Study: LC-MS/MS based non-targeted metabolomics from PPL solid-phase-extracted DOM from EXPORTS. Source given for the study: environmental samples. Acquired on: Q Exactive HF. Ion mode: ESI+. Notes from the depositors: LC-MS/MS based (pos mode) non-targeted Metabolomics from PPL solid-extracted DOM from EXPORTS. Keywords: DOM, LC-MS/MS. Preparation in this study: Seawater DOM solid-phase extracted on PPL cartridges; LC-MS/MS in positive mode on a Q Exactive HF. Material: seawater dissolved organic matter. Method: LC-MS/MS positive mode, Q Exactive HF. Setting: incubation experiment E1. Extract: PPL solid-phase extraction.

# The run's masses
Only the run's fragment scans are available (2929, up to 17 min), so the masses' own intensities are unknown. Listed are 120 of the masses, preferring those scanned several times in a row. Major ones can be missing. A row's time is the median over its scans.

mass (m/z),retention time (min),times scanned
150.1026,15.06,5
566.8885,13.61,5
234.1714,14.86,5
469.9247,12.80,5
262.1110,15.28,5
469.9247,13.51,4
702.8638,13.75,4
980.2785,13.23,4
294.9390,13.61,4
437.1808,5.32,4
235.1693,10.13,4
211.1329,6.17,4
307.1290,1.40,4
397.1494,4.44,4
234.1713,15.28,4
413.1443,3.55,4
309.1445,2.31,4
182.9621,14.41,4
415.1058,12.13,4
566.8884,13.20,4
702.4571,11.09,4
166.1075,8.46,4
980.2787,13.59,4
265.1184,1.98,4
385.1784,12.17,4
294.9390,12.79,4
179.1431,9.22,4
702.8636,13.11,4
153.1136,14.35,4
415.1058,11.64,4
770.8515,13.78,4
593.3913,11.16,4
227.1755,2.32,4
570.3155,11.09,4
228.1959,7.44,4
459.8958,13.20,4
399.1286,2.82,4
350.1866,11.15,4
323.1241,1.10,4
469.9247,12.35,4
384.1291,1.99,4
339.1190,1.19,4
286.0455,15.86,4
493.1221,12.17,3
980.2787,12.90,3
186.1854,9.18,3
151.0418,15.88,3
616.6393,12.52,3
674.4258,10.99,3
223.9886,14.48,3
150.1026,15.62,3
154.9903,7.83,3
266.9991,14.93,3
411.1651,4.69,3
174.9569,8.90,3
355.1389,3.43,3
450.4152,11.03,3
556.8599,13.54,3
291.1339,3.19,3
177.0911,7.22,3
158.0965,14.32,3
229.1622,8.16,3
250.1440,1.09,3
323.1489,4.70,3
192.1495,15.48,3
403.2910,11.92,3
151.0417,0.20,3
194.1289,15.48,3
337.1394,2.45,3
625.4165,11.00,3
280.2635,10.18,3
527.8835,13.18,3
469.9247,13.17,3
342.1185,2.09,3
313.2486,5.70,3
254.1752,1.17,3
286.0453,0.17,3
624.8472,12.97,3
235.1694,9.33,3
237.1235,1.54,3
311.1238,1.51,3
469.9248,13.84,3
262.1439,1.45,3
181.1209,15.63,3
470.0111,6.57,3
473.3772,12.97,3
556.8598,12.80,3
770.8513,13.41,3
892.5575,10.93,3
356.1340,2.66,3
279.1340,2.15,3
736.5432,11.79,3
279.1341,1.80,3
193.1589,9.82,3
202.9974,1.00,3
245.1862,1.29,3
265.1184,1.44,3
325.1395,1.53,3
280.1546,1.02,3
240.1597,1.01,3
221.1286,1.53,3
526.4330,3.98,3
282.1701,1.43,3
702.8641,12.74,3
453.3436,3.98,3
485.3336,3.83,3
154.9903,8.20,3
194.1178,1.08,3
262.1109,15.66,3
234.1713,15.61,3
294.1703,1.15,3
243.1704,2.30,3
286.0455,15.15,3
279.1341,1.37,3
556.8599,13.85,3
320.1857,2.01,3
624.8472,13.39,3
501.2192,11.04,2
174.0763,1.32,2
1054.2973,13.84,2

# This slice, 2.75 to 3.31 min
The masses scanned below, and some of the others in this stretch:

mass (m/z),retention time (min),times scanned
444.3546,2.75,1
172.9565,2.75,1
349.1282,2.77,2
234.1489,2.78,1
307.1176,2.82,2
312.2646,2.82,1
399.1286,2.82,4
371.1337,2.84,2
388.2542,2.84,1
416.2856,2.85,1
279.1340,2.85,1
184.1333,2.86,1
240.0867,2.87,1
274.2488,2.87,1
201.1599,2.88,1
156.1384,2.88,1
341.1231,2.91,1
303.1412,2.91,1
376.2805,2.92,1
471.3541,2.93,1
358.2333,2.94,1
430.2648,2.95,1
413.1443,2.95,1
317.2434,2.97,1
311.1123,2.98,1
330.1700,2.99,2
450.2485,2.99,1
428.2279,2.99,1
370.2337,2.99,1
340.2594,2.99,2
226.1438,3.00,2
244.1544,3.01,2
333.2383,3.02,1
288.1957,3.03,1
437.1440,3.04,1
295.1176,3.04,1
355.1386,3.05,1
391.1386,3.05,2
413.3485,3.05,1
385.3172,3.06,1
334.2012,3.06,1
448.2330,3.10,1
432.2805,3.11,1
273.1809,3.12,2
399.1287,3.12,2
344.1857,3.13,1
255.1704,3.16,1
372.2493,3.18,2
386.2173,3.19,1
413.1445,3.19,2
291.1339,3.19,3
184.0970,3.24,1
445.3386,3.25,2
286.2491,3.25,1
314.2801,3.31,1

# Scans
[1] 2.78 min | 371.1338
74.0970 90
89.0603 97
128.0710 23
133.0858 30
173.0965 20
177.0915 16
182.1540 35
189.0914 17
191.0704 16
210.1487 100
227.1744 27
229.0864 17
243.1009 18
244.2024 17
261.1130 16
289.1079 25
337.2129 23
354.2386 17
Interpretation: Ion C17H23O9+, likely [M+H]+ of C17H22O9; structure open.
Fragment ions: 89.0603 C4H9O2+ | 133.0858 C6H13O3+ | 173.0965 C12H13O+ | 177.0915 C11H13O2+ | 189.0914 C12H13O2+ | 191.0704 C11H11O3+ | 229.0864 C14H13O3+ | 261.1130 C15H17O4+ | 289.1079 C16H17O5+

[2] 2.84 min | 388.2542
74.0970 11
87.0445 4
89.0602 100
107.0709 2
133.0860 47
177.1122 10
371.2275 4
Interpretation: Best structure, with high confidence: Octaethylene glycol, OCCOCCOCCOCCOCCOCCOCCOCCO (C16H34O9, [M+NH4]+). Class: Organooxygen compounds.
Candidates for C16H34O9 [M+NH4]+, with the chance of each: Octaethylene glycol, OCCOCCOCCOCCOCCOCCOCCOCCO: 0.91 | not listed: 0.09
Fragment ions: 87.0445 C4H7O2+ | 89.0602 C4H9O2+ from *CCOCCO | 133.0860 C6H13O3+ from *CCOCCOCCO | 177.1122 C8H17O4+ from *CCOCCOCCOCCO

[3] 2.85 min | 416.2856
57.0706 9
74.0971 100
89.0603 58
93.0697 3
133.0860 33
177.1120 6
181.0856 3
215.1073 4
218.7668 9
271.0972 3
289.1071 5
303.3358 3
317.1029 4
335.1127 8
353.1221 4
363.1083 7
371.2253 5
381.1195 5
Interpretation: Tentative composition C18H42NO9+.
Fragment ions: 57.0706 C4H9+ | 89.0603 C4H9O2+ | 133.0860 C6H13O3+ | 177.1120 C8H17O4+

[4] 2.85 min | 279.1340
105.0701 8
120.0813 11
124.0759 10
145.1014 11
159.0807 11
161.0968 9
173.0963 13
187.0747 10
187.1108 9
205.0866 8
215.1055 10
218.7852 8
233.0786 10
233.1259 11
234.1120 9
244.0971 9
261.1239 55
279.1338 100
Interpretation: Tentative composition C14H19N2O4+.
Fragment ions: 105.0701 C8H9+ | 120.0813 C8H10N+ | 124.0759 C7H10NO+ | 145.1014 C11H13+ | 159.0807 C11H11O+ | 161.0968 C11H13O+ | 173.0963 C12H13O+ | 205.0866 C12H13O3+ | 244.0971 C14H14NO3+ | 261.1239 C14H17N2O3+ | 279.1338 precursor

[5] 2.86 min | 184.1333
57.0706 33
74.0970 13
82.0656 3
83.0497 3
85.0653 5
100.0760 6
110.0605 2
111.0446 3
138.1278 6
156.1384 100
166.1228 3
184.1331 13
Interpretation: The ion is C10H18NO2+.
Fragment ions: 57.0706 C4H9+ | 74.0970 C4H12N+ | 85.0653 C5H9O+ | 100.0760 C5H10NO+ | 138.1278 C9H16N+ | 156.1384 C9H18NO+ | 184.1331 precursor

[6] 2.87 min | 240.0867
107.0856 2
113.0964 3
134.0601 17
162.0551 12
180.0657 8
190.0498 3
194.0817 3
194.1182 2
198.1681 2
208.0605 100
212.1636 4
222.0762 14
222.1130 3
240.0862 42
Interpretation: Ion C11H14NO5+, likely [M+H]+ of C11H13NO5; structure open.
Fragment ions: 134.0601 C8H8NO+ | 162.0551 C9H8NO2+ | 180.0657 C9H10NO3+ | 208.0605 C10H10NO4+ | 222.0762 C11H12NO4+ | 240.0862 precursor

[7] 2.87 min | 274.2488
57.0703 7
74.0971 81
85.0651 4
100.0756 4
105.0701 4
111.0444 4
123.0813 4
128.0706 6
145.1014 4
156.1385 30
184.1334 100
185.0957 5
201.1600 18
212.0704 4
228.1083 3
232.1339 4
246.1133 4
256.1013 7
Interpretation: Candidate ion formulas, none certain: C14H32N3O2+, score 0.25. Low-mass fragments fit 156.1385 C9H18NO+, 74.0971 C4H12N+, 57.0703 C4H9+.

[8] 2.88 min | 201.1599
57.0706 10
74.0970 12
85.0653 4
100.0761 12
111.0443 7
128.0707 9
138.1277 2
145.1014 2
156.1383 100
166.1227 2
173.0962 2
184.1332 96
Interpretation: The ion is C10H21N2O2+. Class: Fatty Acyls.
Fragment ions: 57.0706 C4H9+ | 74.0970 C4H12N+ | 100.0761 C5H10NO+ | 128.0707 C6H10NO2+ | 156.1383 C9H18NO+ | 184.1332 C10H18NO2+

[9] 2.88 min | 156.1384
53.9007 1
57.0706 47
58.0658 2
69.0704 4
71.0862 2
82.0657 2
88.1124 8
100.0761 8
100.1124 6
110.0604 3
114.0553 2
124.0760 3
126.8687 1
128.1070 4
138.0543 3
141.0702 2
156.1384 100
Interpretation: Ion C9H18NO+, likely [M+H]+ of C9H17NO; structure open.
Candidates for C9H17NO [M+H]+, with the chance of each: 3-methyl-N-(2-methylpropyl)but-2-enamide, CC(C)=CC(=O)NCC(C)C: 0.06 | N-(2-methylpropyl)pent-4-enamide, C=CCCC(=O)NCC(C)C: 0.04 | not listed: 0.90
Fragment ions: 57.0706 C4H9+ | 58.0658 C3H8N+ | 69.0704 C5H9+ | 82.0657 C5H8N+ | 88.1124 C5H14N+ | 100.0761 C5H10NO+ | 100.1124 C6H14N+ | 128.1070 C7H14NO+ | 156.1384 precursor

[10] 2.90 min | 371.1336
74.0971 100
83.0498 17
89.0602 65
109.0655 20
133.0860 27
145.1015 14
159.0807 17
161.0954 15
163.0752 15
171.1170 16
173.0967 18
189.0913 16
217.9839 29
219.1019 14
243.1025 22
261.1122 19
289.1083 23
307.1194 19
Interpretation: Ion C17H23O9+, likely [M+H]+ of C17H22O9; structure open.
Fragment ions: 83.0498 C5H7O+ | 89.0602 C4H9O2+ | 109.0655 C7H9O+ | 133.0860 C6H13O3+ | 145.1015 C11H13+ | 159.0807 C11H11O+ | 163.0752 C10H11O2+ | 171.1170 C13H15+ | 173.0967 C12H13O+ | 189.0913 C12H13O2+ | 219.1019 C13H15O3+ | 243.1025 C15H15O3+ | 261.1122 C15H17O4+ | 289.1083 C16H17O5+ | 307.1194 C16H19O6+

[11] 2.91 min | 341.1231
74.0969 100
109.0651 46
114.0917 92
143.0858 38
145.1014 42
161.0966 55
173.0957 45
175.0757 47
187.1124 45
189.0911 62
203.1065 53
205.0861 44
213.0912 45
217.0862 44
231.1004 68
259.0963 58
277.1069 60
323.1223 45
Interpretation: Tentative composition C16H21O8+.
Fragment ions: 109.0651 C7H9O+ | 143.0858 C11H11+ | 145.1014 C11H13+ | 161.0966 C11H13O+ | 173.0957 C12H13O+ | 175.0757 C11H11O2+ | 187.1124 C13H15O+ | 189.0911 C12H13O2+ | 203.1065 C13H15O2+ | 205.0861 C12H13O3+ | 213.0912 C14H13O2+ | 217.0862 C13H13O3+ | 259.0963 C15H15O4+ | 277.1069 C15H17O5+

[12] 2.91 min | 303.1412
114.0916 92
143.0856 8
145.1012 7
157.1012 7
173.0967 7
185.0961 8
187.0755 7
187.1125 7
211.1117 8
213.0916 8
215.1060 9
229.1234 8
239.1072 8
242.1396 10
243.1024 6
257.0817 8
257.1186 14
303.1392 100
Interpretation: Probably not a sample metabolite as such: calcium adduct ion, CaC12H27N2O2S+.

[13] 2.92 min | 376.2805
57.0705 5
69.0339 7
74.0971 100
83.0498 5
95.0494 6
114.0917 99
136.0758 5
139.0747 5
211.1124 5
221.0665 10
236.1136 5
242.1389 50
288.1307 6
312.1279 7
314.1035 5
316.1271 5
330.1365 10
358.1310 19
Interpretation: Tentative composition C18H38N3O5+. Another ion of the same compound would help confirm this.
Fragment ions: 57.0705 C4H9+ | 69.0339 C4H5O+ | 74.0971 C4H12N+ | 83.0498 C5H7O+ | 95.0494 C6H7O+ | 114.0917 C6H12NO+ | 136.0758 C8H10NO+

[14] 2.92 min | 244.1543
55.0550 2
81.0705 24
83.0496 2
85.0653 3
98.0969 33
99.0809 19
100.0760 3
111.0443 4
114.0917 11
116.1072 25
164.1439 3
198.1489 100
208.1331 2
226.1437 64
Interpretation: The ion is C12H22NO4+.
Fragment ions: 81.0705 C6H9+ | 98.0969 C6H12N+ | 99.0809 C6H11O+ | 111.0443 C6H7O2+ | 114.0917 C6H12NO+ | 116.1072 C6H14NO+ | 198.1489 C11H20NO2+ | 226.1437 C12H20NO3+

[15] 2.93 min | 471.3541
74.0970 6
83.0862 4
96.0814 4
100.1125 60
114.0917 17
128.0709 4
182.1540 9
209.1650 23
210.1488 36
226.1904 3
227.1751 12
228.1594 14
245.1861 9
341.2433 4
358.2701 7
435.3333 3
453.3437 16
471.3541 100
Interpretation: [M+H]+ of C24H46N4O5; a weak lead is NCCCCCCNC(=O)CCCCC(=O)NCCCCCCNC(=O)CCCCC(=O)O or something close to it.
Candidates for C24H46N4O5 [M+H]+, with the chance of each: NCCCCCCNC(=O)CCCCC(=O)NCCCCCCNC(=O)CCCCC(=O)O: 0.40 | not listed: 0.60
Fragment ions: 74.0970 C4H12N+ | 83.0862 C6H11+ | 96.0814 C6H10N+ | 100.1125 C6H14N+ | 114.0917 C6H12NO+ | 128.0709 C6H10NO2+ | 182.1540 C11H20NO+ | 209.1650 C12H21N2O+ | 210.1488 C12H20NO2+ | 227.1751 C12H23N2O2+ | 228.1594 C12H22NO3+ | 245.1861 C12H25N2O3+ | 341.2433 C18H33N2O4+ | 358.2701 C18H36N3O4+ | 435.3333 C24H43N4O3+ | 453.3437 C24H45N4O4+ | 471.3541 precursor

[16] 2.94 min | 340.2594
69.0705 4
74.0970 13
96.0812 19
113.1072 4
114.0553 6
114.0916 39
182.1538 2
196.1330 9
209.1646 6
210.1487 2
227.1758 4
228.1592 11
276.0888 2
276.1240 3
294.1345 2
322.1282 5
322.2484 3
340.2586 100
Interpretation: Tentative composition C18H34N3O3+.
Candidates, with the chance of each: 6-[6-(6-aminohexanoylamino)hexanoylamino]hexanoic acid, NCCCCCC(=O)NCCCCCC(=O)NCCCCCC(=O)O as [M+H-H2O]+: 0.18 | O=C1CCCCCNC(=O)CCCCCNC(=O)CCCCCN1 as [M+H]+: 0.16 | not listed: 0.66
Fragment ions: 69.0705 C5H9+ | 74.0970 C4H12N+ | 96.0812 C6H10N+ | 113.1072 C6H13N2+ | 114.0553 C5H8NO2+ | 114.0916 C6H12NO+ | 182.1538 C11H20NO+ | 196.1330 C11H18NO2+ | 209.1646 C12H21N2O+ | 210.1487 C12H20NO2+ | 227.1758 C12H23N2O2+ | 228.1592 C12H22NO3+ | 340.2586 precursor

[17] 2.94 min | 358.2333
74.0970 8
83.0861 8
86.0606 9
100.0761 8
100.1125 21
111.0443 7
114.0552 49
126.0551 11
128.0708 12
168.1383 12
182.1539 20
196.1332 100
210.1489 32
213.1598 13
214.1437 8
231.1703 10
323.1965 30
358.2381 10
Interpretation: Ion C17H32N3O5+, likely [M+H]+ of C17H31N3O5; structure open.
Fragment ions: 74.0970 C4H12N+ | 83.0861 C6H11+ | 86.0606 C4H8NO+ | 100.0761 C5H10NO+ | 100.1125 C6H14N+ | 111.0443 C6H7O2+ | 114.0552 C5H8NO2+ | 126.0551 C6H8NO2+ | 128.0708 C6H10NO2+ | 168.1383 C10H18NO+ | 182.1539 C11H20NO+ | 196.1332 C11H18NO2+ | 210.1489 C12H20NO2+ | 213.1598 C11H21N2O2+ | 214.1437 C11H20NO3+ | 231.1703 C11H23N2O3+ | 323.1965 C17H27N2O4+ | 358.2381 precursor

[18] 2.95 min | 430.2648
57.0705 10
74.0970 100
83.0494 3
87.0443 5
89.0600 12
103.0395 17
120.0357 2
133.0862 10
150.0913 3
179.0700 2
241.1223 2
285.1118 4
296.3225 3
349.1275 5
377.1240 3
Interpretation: Tentative composition C18H40NO10+.
Fragment ions: 57.0705 C4H9+ | 87.0443 C4H7O2+ | 89.0600 C4H9O2+ | 103.0395 C4H7O3+ | 133.0862 C6H13O3+

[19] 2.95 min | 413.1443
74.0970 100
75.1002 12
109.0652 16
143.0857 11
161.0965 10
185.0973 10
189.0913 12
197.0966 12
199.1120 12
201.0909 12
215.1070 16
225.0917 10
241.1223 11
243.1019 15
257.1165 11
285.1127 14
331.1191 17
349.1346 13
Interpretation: Tentative composition C19H25O10+.
Fragment ions: 109.0652 C7H9O+ | 143.0857 C11H11+ | 161.0965 C11H13O+ | 185.0973 C13H13O+ | 189.0913 C12H13O2+ | 197.0966 C14H13O+ | 199.1120 C14H15O+ | 201.0909 C13H13O2+ | 215.1070 C14H15O2+ | 225.0917 C15H13O2+ | 241.1223 C16H17O2+ | 243.1019 C15H15O3+ | 285.1127 C17H17O4+ | 331.1191 C18H19O6+

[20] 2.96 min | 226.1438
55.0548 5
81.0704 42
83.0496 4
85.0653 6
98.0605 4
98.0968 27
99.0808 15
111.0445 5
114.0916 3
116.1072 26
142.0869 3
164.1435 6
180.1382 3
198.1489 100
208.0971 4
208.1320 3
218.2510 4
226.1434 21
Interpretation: The ion is C12H20NO3+.
Fragment ions: 55.0548 C4H7+ | 81.0704 C6H9+ | 85.0653 C5H9O+ | 98.0968 C6H12N+ | 99.0808 C6H11O+ | 111.0445 C6H7O2+ | 116.1072 C6H14NO+ | 164.1435 C11H18N+ | 198.1489 C11H20NO2+ | 226.1434 precursor

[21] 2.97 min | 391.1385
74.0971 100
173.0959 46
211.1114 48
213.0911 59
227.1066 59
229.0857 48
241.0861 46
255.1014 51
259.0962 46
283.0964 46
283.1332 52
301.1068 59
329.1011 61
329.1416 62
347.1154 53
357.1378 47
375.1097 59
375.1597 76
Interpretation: The ion is C20H23O8+.
Fragment ions: 173.0959 C12H13O+ | 211.1114 C15H15O+ | 213.0911 C14H13O2+ | 227.1066 C15H15O2+ | 229.0857 C14H13O3+ | 241.0861 C15H13O3+ | 255.1014 C16H15O3+ | 283.0964 C17H15O4+ | 283.1332 C18H19O3+

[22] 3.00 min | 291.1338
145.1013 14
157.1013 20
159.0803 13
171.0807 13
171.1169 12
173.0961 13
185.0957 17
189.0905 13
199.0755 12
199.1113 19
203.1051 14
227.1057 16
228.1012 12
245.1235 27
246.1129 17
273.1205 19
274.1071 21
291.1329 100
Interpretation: Precursor loses NH3 to 274.1071, CH3NO to 246.1129. Low-mass fragments fit 173.0961 C12H13O+, 171.1169 C13H15+, 157.1013 C12H13+, 145.1013 C11H13+.

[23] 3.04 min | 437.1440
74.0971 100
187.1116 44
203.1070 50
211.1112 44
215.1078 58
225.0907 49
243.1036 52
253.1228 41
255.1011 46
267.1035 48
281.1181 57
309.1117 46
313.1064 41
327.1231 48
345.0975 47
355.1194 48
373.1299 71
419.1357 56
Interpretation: Tentative composition C21H25O10+.
Fragment ions: 187.1116 C13H15O+ | 203.1070 C13H15O2+ | 215.1078 C14H15O2+ | 225.0907 C15H13O2+ | 253.1228 C17H17O2+ | 281.1181 C18H17O3+ | 327.1231 C19H19O5+ | 345.0975 C18H17O7+ | 355.1194 C20H19O6+ | 373.1299 C20H21O7+ | 419.1357 C21H23O9+

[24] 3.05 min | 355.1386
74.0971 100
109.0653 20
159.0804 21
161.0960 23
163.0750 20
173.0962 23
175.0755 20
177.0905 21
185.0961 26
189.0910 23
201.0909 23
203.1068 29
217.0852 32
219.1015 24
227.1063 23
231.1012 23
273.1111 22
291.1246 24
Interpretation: Ion C17H23O8+, likely [M+H]+ of C17H22O8; structure open.
Fragment ions: 109.0653 C7H9O+ | 159.0804 C11H11O+ | 161.0960 C11H13O+ | 163.0750 C10H11O2+ | 173.0962 C12H13O+ | 175.0755 C11H11O2+ | 185.0961 C13H13O+ | 189.0910 C12H13O2+ | 201.0909 C13H13O2+ | 203.1068 C13H15O2+ | 219.1015 C13H15O3+ | 227.1063 C15H15O2+ | 231.1012 C14H15O3+

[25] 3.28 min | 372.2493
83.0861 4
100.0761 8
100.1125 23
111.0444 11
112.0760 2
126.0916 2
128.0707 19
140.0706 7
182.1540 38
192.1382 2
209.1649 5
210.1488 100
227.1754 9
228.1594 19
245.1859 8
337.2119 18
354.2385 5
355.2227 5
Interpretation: The ion is C18H34N3O5+. Class: Fatty Acyls.
Fragment ions: 83.0861 C6H11+ | 100.0761 C5H10NO+ | 100.1125 C6H14N+ | 111.0444 C6H7O2+ | 128.0707 C6H10NO2+ | 140.0706 C7H10NO2+ | 182.1540 C11H20NO+ | 209.1649 C12H21N2O+ | 210.1488 C12H20NO2+ | 227.1754 C12H23N2O2+ | 228.1594 C12H22NO3+ | 245.1859 C12H25N2O3+ | 355.2227 C18H31N2O5+

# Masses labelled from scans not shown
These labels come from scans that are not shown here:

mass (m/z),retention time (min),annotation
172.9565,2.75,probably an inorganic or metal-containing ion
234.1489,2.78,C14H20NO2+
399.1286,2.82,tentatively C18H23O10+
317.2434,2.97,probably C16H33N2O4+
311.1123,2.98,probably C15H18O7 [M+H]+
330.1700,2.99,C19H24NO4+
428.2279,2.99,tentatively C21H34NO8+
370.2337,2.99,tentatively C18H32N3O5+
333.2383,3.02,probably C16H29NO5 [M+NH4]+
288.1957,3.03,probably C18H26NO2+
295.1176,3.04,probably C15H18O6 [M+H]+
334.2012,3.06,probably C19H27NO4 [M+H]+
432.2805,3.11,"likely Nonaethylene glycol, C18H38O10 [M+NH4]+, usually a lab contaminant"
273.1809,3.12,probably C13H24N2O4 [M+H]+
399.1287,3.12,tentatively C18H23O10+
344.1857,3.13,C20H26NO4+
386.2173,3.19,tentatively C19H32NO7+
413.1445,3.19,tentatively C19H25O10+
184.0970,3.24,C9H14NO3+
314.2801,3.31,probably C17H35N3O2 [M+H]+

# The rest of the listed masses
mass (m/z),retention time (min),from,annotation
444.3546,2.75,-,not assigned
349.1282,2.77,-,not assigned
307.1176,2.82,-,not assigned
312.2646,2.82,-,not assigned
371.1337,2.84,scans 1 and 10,probably C17H22O9 [M+H]+
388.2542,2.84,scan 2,"Octaethylene glycol, C16H34O9 [M+NH4]+, usually a lab contaminant"
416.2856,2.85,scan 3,"tentatively C18H42NO9+, in a PEG-type series, so probably a contaminant"
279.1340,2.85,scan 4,tentatively C14H19N2O4+
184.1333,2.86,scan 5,C10H18NO2+
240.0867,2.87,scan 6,probably C11H13NO5 [M+H]+
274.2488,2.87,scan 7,not assigned
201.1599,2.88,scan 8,C10H21N2O2+
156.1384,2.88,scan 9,probably C9H17NO [M+H]+
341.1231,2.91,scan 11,tentatively C16H21O8+
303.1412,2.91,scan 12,probably a calcium adduct ion
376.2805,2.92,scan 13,tentatively C18H38N3O5+
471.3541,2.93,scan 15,"tentatively NCCCCCCNC(=O)CCCCC(=O)NCCCCCCNC(=O)CCCCC(=O)O or an isomer, C24H46N4O5 [M+H]+, usually a lab contaminant"
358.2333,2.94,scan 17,probably C17H31N3O5 [M+H]+
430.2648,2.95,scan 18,tentatively C18H40NO10+
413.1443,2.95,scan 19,tentatively C19H25O10+
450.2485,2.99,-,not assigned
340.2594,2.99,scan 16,tentatively C18H34N3O3+
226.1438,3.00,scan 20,C12H20NO3+
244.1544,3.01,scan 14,C12H22NO4+
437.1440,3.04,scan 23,tentatively C21H25O10+
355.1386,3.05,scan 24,probably C17H22O8 [M+H]+
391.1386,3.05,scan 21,C20H23O8+
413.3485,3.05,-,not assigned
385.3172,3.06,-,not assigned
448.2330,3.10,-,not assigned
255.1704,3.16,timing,probably [M+H-H2O]+ of the molecule that gives 273.1809 (C13H24N2O4)
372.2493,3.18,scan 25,C18H34N3O5+
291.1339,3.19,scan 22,not assigned
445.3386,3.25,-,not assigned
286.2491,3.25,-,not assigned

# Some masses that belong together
- At 3.12 min, 2 masses probably come from one molecule, C13H24N2O4: 273.1809 [M+H]+ and 255.1704 [M+H-H2O]+.